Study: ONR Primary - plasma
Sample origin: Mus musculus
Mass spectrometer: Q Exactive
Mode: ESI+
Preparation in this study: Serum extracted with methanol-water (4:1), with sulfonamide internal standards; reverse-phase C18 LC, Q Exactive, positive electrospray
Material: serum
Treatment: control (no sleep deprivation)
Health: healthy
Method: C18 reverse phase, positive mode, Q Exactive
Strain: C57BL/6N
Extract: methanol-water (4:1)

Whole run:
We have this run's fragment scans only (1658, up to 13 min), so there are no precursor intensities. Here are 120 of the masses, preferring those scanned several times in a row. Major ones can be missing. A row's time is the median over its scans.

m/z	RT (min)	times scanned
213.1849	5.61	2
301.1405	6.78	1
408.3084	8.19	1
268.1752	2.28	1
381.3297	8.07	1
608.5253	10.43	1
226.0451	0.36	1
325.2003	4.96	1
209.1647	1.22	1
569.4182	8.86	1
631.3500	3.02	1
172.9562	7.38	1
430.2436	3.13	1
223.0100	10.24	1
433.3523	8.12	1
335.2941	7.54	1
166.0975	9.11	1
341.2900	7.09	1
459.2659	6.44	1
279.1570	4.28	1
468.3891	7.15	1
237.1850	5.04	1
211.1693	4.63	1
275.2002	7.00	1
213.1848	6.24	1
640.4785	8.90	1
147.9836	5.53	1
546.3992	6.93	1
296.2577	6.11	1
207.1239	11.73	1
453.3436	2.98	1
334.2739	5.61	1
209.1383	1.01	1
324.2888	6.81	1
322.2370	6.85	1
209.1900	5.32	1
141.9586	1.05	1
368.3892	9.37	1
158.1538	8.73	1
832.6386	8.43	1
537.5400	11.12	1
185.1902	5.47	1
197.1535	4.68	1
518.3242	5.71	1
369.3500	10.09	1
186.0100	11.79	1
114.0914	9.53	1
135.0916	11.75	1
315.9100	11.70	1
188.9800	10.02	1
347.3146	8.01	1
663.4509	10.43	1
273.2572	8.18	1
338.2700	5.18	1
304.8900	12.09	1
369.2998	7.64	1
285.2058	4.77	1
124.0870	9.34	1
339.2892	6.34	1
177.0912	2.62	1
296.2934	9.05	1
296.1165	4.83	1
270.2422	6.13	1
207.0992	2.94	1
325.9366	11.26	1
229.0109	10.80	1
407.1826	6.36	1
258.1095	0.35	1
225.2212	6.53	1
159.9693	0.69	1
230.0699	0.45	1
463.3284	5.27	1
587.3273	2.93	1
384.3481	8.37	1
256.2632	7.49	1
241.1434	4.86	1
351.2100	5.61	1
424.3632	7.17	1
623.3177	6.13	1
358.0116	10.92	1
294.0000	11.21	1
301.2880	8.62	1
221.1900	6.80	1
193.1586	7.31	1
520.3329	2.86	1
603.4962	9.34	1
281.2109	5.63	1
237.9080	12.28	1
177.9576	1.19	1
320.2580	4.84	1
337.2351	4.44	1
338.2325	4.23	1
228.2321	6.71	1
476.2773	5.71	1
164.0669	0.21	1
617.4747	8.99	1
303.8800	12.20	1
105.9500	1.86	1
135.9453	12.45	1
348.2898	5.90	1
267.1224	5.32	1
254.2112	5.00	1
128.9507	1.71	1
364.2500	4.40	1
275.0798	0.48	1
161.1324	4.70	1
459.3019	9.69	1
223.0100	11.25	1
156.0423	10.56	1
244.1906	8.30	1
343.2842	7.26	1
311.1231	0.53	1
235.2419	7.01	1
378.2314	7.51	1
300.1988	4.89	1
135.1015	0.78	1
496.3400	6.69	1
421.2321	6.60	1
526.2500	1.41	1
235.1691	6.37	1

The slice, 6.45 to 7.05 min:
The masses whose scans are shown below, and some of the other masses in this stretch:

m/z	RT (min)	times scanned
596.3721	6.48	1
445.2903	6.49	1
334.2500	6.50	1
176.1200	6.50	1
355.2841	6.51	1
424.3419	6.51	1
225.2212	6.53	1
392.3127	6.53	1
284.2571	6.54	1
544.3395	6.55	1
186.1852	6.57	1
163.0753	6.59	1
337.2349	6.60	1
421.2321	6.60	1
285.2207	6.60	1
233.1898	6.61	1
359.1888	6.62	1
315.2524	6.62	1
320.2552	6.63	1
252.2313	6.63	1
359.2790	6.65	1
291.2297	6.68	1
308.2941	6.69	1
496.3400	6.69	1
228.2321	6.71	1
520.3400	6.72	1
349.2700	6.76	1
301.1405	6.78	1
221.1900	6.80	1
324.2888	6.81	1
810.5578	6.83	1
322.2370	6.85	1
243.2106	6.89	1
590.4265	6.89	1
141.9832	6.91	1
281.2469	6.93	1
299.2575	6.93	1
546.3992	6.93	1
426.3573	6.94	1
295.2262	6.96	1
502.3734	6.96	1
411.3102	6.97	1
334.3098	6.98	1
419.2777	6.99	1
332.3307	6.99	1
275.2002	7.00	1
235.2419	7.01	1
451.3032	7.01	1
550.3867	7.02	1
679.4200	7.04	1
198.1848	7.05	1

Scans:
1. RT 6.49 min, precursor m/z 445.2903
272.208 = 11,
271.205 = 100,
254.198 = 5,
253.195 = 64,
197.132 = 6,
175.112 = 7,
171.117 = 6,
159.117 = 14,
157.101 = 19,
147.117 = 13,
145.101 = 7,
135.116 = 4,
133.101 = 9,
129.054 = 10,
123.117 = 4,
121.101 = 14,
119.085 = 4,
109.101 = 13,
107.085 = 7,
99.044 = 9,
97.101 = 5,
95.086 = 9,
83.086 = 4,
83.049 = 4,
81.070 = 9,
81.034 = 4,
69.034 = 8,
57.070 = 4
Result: Tentative formulas, best first: C22H41N2O7+ 0.51. Under C22H41N2O7+: peaks explained: 271.205 C19H27O+, 253.195 C19H25+, 197.132 C15H17+, 175.112 C12H15O+, 171.117 C13H15+, 159.117 C12H15+, 157.101 C12H13+, 147.117 C11H15+, 145.101 C11H13+, 133.101 C10H13+, 129.054 C6H9O3+, 123.117 C9H15+, 121.101 C9H13+, 119.085 C9H11+, 109.101 C8H13+, 107.085 C8H11+, 99.044 C5H7O2+, 97.101 C7H13+, 95.086 C7H11+, 83.086 C6H11+, 81.070 C6H9+, 81.034 C5H5O+, 69.034 C4H5O+.

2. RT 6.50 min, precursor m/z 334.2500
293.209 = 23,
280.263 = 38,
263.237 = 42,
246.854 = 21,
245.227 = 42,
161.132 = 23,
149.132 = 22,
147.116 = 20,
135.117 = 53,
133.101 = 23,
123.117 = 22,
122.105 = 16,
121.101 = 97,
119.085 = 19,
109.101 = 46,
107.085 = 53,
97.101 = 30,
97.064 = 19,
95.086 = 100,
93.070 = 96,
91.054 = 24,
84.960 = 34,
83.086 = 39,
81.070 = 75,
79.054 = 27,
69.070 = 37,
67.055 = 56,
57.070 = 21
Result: Small ions: 149.132 C11H17+, 147.116 C11H15+, 135.117 C10H15+, 133.101 C10H13+, 123.117 C9H15+, 121.101 C9H13+, 119.085 C9H11+, 109.101 C8H13+, 107.085 C8H11+, 97.101 C7H13+, 95.086 C7H11+, 93.070 C7H9+, 91.054 C7H7+, 83.086 C6H11+, 81.070 C6H9+, 79.054 C6H7+, 69.070 C5H9+, 67.055 C5H7+, 57.070 C4H9+. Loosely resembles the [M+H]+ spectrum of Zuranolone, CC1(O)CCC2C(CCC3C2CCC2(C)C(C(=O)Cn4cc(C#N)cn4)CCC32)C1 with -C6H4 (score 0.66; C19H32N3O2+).

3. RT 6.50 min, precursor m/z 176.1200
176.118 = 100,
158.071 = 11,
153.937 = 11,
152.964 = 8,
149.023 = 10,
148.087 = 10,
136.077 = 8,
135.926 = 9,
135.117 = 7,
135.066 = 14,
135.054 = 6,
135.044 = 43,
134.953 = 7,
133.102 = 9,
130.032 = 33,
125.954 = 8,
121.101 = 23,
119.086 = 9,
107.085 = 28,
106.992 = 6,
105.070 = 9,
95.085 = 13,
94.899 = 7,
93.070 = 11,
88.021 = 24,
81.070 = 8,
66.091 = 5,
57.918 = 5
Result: Ion formula probably C10H14N3+.

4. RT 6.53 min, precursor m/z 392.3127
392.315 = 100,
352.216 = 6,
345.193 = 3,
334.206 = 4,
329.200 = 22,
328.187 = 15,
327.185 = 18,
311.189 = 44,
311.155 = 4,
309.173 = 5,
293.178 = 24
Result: Ion formula probably C22H43NNaO3+. Another ion of the same compound would help confirm this. Much of the strong signal is not assigned to this ion.

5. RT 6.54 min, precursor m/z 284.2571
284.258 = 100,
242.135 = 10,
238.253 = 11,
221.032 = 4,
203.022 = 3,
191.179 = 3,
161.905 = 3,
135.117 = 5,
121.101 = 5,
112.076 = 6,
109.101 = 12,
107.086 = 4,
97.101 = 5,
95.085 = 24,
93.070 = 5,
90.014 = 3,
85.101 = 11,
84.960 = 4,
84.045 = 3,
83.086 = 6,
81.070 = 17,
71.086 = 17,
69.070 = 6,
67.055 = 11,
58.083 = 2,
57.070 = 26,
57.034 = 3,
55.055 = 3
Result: Ion formula probably C17H34NO2+. Estimated probability 0.82.
Peak assignments: 55.055 = C4H7+; 57.034 = C3H5O+; 57.070 = C4H9+; 67.055 = C5H7+; 69.070 = C5H9+; 71.086 = C5H11+; 81.070 = C6H9+; 83.086 = C6H11+; 84.045 = C4H6NO+; 85.101 = C6H13+; 93.070 = C7H9+; 95.085 = C7H11+; 97.101 = C7H13+; 107.086 = C8H11+; 109.101 = C8H13+; 112.076 = C6H10NO+; 121.101 = C9H13+; 135.117 = C10H15+; 191.179 = C14H23+; 238.253 = C16H32N+ (CH2O2 lost); 284.258 = precursor

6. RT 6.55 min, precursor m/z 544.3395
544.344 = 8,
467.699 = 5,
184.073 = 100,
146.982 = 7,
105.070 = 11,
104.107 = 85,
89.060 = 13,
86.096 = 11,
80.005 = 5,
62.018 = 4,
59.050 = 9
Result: Probably LPC 20:4, C28H50NO7P, as [M+H]+. Estimated probability 0.89.
Peak assignments: 59.050 = C3H7O+; 86.096 = C5H12N+; 104.107 = C5H14NO+; 105.070 = C8H9+; 184.073 = C5H15NO4P+; 544.344 = precursor

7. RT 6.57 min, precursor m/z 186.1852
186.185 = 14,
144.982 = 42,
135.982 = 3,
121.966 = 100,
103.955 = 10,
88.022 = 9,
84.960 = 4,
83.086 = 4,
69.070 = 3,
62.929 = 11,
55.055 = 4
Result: Ion formula probably C11H24NO+. This spectrum alone may not be enough to confirm it. Much of the strong signal is not assigned to this ion.

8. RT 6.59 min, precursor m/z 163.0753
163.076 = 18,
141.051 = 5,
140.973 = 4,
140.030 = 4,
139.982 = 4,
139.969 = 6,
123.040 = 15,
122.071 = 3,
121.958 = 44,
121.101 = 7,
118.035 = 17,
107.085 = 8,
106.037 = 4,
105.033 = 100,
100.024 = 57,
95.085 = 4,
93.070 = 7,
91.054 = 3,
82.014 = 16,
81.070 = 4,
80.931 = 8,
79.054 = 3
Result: Ion formula C10H11O2+; adduct and structure open.

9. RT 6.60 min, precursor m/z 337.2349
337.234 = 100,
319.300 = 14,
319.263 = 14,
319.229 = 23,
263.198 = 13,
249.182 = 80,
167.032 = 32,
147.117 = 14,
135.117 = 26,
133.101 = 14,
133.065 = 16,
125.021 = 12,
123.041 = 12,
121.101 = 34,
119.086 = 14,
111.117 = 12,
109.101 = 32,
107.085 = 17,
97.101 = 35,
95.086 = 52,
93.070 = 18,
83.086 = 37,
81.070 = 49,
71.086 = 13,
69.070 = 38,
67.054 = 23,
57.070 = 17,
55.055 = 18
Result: C18H34NaO4+; most likely C18H34O4 as [M+Na]+. No structure assigned. Estimated probability 0.72.
Peak assignments: 55.055 = C4H7+; 57.070 = C4H9+; 67.054 = C5H7+; 69.070 = C5H9+; 71.086 = C5H11+; 81.070 = C6H9+; 83.086 = C6H11+; 93.070 = C7H9+; 95.086 = C7H11+; 97.101 = C7H13+; 107.085 = C8H11+; 109.101 = C8H13+; 111.117 = C8H15+; 119.086 = C9H11+; 121.101 = C9H13+; 123.041 = C5H8NaO2+; 125.021 = C4H6NaO3+; 133.065 = C9H9O+; 133.101 = C10H13+; 135.117 = C10H15+; 147.117 = C11H15+; 167.032 = C6H8NaO4+; 249.182 = C14H26NaO2+ (C4H8O2 lost); 263.198 = C15H28NaO2+ (C3H6O2 lost); 337.234 = precursor

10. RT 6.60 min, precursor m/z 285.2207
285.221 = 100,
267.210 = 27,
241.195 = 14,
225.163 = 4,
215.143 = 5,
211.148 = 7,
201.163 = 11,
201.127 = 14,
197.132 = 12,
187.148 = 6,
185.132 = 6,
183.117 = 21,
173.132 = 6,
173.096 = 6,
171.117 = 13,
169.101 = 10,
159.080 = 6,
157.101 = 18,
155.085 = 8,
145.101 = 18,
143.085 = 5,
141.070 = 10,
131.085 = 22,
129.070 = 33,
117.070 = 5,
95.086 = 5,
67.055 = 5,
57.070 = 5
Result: A weak lead: FA 20:5, C20H30O2, [M+H-H2O]+. Estimated probability 0.53.
Peak assignments: 57.070 = C4H9+; 67.055 = C5H7+; 95.086 = C7H11+; 117.070 = C9H9+; 129.070 = C10H9+; 131.085 = C10H11+; 141.070 = C11H9+; 143.085 = C11H11+; 145.101 = C11H13+; 155.085 = C12H11+; 157.101 = C12H13+; 159.080 = C11H11O+; 169.101 = C13H13+; 171.117 = C13H15+; 173.096 = C12H13O+; 173.132 = C13H17+; 183.117 = C14H15+; 185.132 = C14H17+; 187.148 = C14H19+ (C6H10O lost); 197.132 = C15H17+ (C5H12O lost); 201.127 = C14H17O+ (C6H12 lost); 201.163 = C15H21+ (C5H8O lost); 211.148 = C16H19+ (C4H10O lost); 215.143 = C15H19O+ (C5H10 lost); 225.163 = C17H21+ (C3H8O lost); 241.195 = C18H25+ (C2H4O lost); 267.210 = C20H27+ (H2O lost); 285.221 = precursor

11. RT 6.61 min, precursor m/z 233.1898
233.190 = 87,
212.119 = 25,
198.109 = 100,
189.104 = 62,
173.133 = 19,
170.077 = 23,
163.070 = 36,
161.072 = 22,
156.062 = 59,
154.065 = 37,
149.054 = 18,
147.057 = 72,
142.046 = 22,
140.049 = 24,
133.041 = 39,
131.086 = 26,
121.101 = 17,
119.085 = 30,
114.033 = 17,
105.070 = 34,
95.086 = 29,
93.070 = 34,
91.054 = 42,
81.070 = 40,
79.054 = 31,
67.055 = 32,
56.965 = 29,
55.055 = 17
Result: Ion formula probably C16H25O+. Much of the strong signal is not assigned to this ion.

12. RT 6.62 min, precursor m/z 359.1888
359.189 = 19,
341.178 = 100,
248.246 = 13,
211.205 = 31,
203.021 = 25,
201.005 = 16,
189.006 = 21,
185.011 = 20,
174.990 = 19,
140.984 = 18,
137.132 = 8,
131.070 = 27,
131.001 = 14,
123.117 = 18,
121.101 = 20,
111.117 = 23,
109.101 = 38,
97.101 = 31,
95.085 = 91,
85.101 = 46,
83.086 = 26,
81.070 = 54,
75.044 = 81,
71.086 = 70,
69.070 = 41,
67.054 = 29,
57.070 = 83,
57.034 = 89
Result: Losses from the precursor: H2O to 341.178. Small ions: 137.132 C10H17+, 131.070 C6H11O3+, 123.117 C9H15+, 121.101 C9H13+, 111.117 C8H15+, 109.101 C8H13+, 97.101 C7H13+, 95.085 C7H11+, 85.101 C6H13+, 83.086 C6H11+, 81.070 C6H9+, 75.044 C3H7O2+, 71.086 C5H11+, 69.070 C5H9+, 67.054 C5H7+, 57.070 C4H9+, 57.034 C3H5O+. Tentative formulas, best first: C18H31O5S+ 0.44.

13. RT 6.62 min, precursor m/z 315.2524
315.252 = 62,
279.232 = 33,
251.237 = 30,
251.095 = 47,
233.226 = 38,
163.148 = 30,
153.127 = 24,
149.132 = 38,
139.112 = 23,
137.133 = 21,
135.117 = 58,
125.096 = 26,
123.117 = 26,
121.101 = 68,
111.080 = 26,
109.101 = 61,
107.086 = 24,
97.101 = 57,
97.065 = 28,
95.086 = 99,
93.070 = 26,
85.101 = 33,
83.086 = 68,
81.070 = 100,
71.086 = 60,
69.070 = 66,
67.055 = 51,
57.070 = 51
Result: Appears at about the same time as scan 9, and the two masses fit one molecule, C18H34O4, as [M+Na]+ there and [M+H]+ here. Tentatively Octadecanedioic acid, O=C(O)CCCCCCCCCCCCCCCCC(=O)O or a related isomer (C18H34O4, [M+H]+). Estimated probability 0.59.
Peak assignments: 57.070 = C4H9+; 67.055 = C5H7+; 69.070 = C5H9+; 71.086 = C5H11+; 81.070 = C6H9+; 83.086 = C6H11+; 85.101 = C6H13+; 93.070 = C7H9+; 95.086 = C7H11+; 97.065 = C6H9O+; 97.101 = C7H13+; 107.086 = C8H11+; 109.101 = C8H13+; 111.080 = C7H11O+; 121.101 = C9H13+; 123.117 = C9H15+; 125.096 = C8H13O+; 135.117 = C10H15+; 137.133 = C10H17+; 139.112 = C9H15O+; 149.132 = C11H17+; 153.127 = C10H17O+; 163.148 = C12H19+; 233.226 = C17H29+; 251.237 = C17H31O+ (CH2O2 + H2O lost); 279.232 = C18H31O2+ (2 H2O lost); 315.252 = precursor

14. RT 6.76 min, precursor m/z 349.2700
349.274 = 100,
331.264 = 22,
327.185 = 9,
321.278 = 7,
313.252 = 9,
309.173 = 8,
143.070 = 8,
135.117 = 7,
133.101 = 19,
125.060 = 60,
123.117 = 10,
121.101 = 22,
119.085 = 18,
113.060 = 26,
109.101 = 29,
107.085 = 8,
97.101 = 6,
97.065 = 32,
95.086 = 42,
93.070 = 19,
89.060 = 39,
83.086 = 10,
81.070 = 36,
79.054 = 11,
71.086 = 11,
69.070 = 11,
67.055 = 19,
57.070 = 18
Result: Small ions: 135.117 C10H15+, 133.101 C10H13+, 125.060 C7H9O2+, 123.117 C9H15+, 121.101 C9H13+, 119.085 C9H11+, 113.060 C6H9O2+, 109.101 C8H13+, 107.085 C8H11+, 97.101 C7H13+, 97.065 C6H9O+, 95.086 C7H11+, 93.070 C7H9+, 89.060 C4H9O2+, 83.086 C6H11+, 81.070 C6H9+, 79.054 C6H7+, 71.086 C5H11+, 69.070 C5H9+, 67.055 C5H7+, 57.070 C4H9+.

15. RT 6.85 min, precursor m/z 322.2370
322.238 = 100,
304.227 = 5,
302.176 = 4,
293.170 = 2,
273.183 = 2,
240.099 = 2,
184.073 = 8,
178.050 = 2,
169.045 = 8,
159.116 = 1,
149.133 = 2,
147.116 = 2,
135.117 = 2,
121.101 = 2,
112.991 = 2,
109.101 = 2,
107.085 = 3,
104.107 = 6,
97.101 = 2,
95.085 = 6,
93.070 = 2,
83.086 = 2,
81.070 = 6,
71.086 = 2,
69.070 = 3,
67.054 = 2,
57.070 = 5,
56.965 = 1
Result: Losses from the precursor: H2O to 304.227. Small ions: 159.116 C12H15+, 149.133 C11H17+, 147.116 C11H15+, 135.117 C10H15+, 121.101 C9H13+, 109.101 C8H13+, 107.085 C8H11+, 104.107 C5H14NO+, 97.101 C7H13+, 95.085 C7H11+, 93.070 C7H9+, 83.086 C6H11+, 81.070 C6H9+, 71.086 C5H11+, 69.070 C5H9+, 67.054 C5H7+, 57.070 C4H9+.

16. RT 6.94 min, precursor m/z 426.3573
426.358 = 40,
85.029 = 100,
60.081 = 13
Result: Ion formula C25H48NO4+; adduct and structure open. Estimated probability 1.00.
Peak assignments: 60.081 = C3H10N+; 85.029 = C4H5O2+; 426.358 = precursor

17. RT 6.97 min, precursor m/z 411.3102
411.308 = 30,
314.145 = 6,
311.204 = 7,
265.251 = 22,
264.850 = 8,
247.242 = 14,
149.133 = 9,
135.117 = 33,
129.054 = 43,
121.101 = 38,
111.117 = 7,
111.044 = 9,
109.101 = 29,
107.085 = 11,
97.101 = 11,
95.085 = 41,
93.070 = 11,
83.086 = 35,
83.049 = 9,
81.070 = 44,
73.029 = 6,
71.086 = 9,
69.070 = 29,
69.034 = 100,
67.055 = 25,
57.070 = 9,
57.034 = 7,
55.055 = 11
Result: Ion formula C24H43O5+; adduct and structure open. Estimated probability 1.00.
Peak assignments: 55.055 = C4H7+; 57.034 = C3H5O+; 57.070 = C4H9+; 67.055 = C5H7+; 69.034 = C4H5O+; 69.070 = C5H9+; 71.086 = C5H11+; 73.029 = C3H5O2+; 81.070 = C6H9+; 83.049 = C5H7O+; 83.086 = C6H11+; 93.070 = C7H9+; 95.085 = C7H11+; 97.101 = C7H13+; 107.085 = C8H11+; 109.101 = C8H13+; 111.044 = C6H7O2+; 111.117 = C8H15+; 121.101 = C9H13+; 129.054 = C6H9O3+; 135.117 = C10H15+; 149.133 = C11H17+; 247.242 = C18H31+; 411.308 = precursor

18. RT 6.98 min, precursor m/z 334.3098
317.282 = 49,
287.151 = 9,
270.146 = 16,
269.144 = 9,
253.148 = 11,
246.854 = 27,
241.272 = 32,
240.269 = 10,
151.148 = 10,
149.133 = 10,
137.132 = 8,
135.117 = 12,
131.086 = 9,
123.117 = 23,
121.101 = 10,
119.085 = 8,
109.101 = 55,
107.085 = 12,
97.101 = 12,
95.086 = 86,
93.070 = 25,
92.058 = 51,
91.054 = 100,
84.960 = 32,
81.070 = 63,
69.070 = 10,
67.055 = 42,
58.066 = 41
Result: Ion formula C22H40NO+; adduct and structure open. Estimated probability 1.00.
Peak assignments: 67.055 = C5H7+; 69.070 = C5H9+; 81.070 = C6H9+; 91.054 = C7H7+; 93.070 = C7H9+; 95.086 = C7H11+; 97.101 = C7H13+; 107.085 = C8H11+; 109.101 = C8H13+; 119.085 = C9H11+; 121.101 = C9H13+; 123.117 = C9H15+; 131.086 = C10H11+; 135.117 = C10H15+; 137.132 = C10H17+; 149.133 = C11H17+; 151.148 = C11H19+; 240.269 = C16H34N+ (C6H6O lost)

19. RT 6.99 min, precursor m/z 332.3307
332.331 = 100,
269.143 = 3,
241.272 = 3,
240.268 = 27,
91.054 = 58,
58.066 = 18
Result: Ion formula C23H42N+; adduct and structure open. Estimated probability 1.00.
Peak assignments: 58.066 = C3H8N+; 91.054 = C7H7+; 240.268 = C16H34N+ (C7H8 lost); 332.331 = precursor

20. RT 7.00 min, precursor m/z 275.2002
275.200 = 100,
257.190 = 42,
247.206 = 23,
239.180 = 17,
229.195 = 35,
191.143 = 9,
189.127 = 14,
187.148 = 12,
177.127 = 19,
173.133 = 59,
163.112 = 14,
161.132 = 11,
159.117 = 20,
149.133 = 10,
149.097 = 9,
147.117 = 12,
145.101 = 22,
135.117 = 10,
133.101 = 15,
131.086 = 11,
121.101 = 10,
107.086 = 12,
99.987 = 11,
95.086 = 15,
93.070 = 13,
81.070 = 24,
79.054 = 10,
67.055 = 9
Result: Ion formula C18H27O2+; adduct and structure open. Estimated probability 1.00.
Peak assignments: 67.055 = C5H7+; 79.054 = C6H7+; 81.070 = C6H9+; 93.070 = C7H9+; 95.086 = C7H11+; 107.086 = C8H11+; 121.101 = C9H13+; 131.086 = C10H11+; 133.101 = C10H13+; 135.117 = C10H15+; 145.101 = C11H13+; 147.117 = C11H15+; 149.097 = C10H13O+; 149.133 = C11H17+; 159.117 = C12H15+; 161.132 = C12H17+; 163.112 = C11H15O+; 173.133 = C13H17+; 177.127 = C12H17O+ (C6H10O lost); 187.148 = C14H19+ (C4H8O2 lost); 189.127 = C13H17O+ (C5H10O lost); 191.143 = C13H19O+ (C5H8O lost); 229.195 = C17H25+ (CH2O2 lost); 239.180 = C18H23+ (2 H2O lost); 247.206 = C17H27O+ (CO lost); 257.190 = C18H25O+ (H2O lost); 275.200 = precursor

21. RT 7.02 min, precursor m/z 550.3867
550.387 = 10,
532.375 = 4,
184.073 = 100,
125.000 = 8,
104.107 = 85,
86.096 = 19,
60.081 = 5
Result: Lipid: LPC 20:1 (C28H56NO7P, [M+H]+).
Peak assignments: 60.081 = C3H10N+; 86.096 = C5H12N+; 104.107 = C5H14NO+; 125.000 = C2H6O4P+; 184.073 = C5H15NO4P+; 550.387 = precursor

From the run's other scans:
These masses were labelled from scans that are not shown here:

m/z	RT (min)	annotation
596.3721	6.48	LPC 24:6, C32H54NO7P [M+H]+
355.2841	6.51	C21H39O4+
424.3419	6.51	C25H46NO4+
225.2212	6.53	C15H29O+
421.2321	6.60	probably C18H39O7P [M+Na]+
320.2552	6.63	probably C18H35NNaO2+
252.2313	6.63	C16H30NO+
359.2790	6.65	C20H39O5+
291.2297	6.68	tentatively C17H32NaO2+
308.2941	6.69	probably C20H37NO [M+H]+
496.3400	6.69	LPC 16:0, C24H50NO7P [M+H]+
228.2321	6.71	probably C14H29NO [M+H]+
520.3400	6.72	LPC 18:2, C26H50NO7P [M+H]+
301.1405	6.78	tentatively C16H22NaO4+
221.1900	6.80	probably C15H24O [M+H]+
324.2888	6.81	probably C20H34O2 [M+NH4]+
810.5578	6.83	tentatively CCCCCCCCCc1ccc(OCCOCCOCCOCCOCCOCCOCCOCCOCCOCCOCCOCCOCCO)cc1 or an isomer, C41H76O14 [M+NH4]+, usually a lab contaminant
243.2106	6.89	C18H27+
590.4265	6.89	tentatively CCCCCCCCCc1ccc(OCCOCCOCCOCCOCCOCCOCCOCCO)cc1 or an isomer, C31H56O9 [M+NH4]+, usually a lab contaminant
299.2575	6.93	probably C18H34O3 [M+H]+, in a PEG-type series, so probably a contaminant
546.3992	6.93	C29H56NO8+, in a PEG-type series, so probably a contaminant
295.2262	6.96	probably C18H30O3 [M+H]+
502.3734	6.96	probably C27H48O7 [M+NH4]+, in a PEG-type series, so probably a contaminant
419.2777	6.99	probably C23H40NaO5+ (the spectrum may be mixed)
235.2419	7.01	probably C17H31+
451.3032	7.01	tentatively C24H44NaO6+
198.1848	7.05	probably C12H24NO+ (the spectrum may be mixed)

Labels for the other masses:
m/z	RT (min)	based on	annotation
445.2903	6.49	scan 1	not assigned
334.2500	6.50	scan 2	not assigned
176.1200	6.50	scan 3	tentatively C10H14N3+
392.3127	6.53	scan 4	tentatively C22H43NNaO3+ (the spectrum may be mixed)
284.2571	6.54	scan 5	tentatively C17H34NO2+
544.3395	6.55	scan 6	likely LPC 20:4, C28H50NO7P [M+H]+
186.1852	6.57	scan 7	tentatively C11H24NO+ (the spectrum may be mixed)
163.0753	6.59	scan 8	probably C10H11O2+
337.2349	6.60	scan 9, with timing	probably [M+Na]+ of the molecule that gives 315.2524 (tentatively Octadecanedioic acid or an isomer)
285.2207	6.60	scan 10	tentatively FA 20:5, C20H30O2 [M+H-H2O]+
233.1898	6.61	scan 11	tentatively C16H25O+ (the spectrum may be mixed)
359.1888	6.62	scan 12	not assigned
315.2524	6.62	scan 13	tentatively Octadecanedioic acid or an isomer, C18H34O4 [M+H]+
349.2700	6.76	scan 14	not assigned
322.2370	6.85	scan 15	not assigned
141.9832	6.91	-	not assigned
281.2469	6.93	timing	probably [M+H-H2O]+ of the molecule that gives 299.2575 (C18H34O3), in a PEG-type series, so probably a contaminant
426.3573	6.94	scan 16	C25H48NO4+
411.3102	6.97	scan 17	C24H43O5+
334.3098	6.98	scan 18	C22H40NO+
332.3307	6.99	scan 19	C23H42N+
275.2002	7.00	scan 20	C18H27O2+
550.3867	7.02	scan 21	LPC 20:1, C28H56NO7P [M+H]+
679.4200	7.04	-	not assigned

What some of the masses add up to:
- At 6.62 min, 2 masses probably come from one molecule, tentatively Octadecanedioic acid or an isomer (C18H34O4): 315.2524 [M+H]+ and 337.2349 [M+Na]+.
- At 6.93 min, 2 masses probably come from one molecule, C18H34O3, in a PEG-type series, so probably a contaminant: 299.2575 [M+H]+ and 281.2469 [M+H-H2O]+.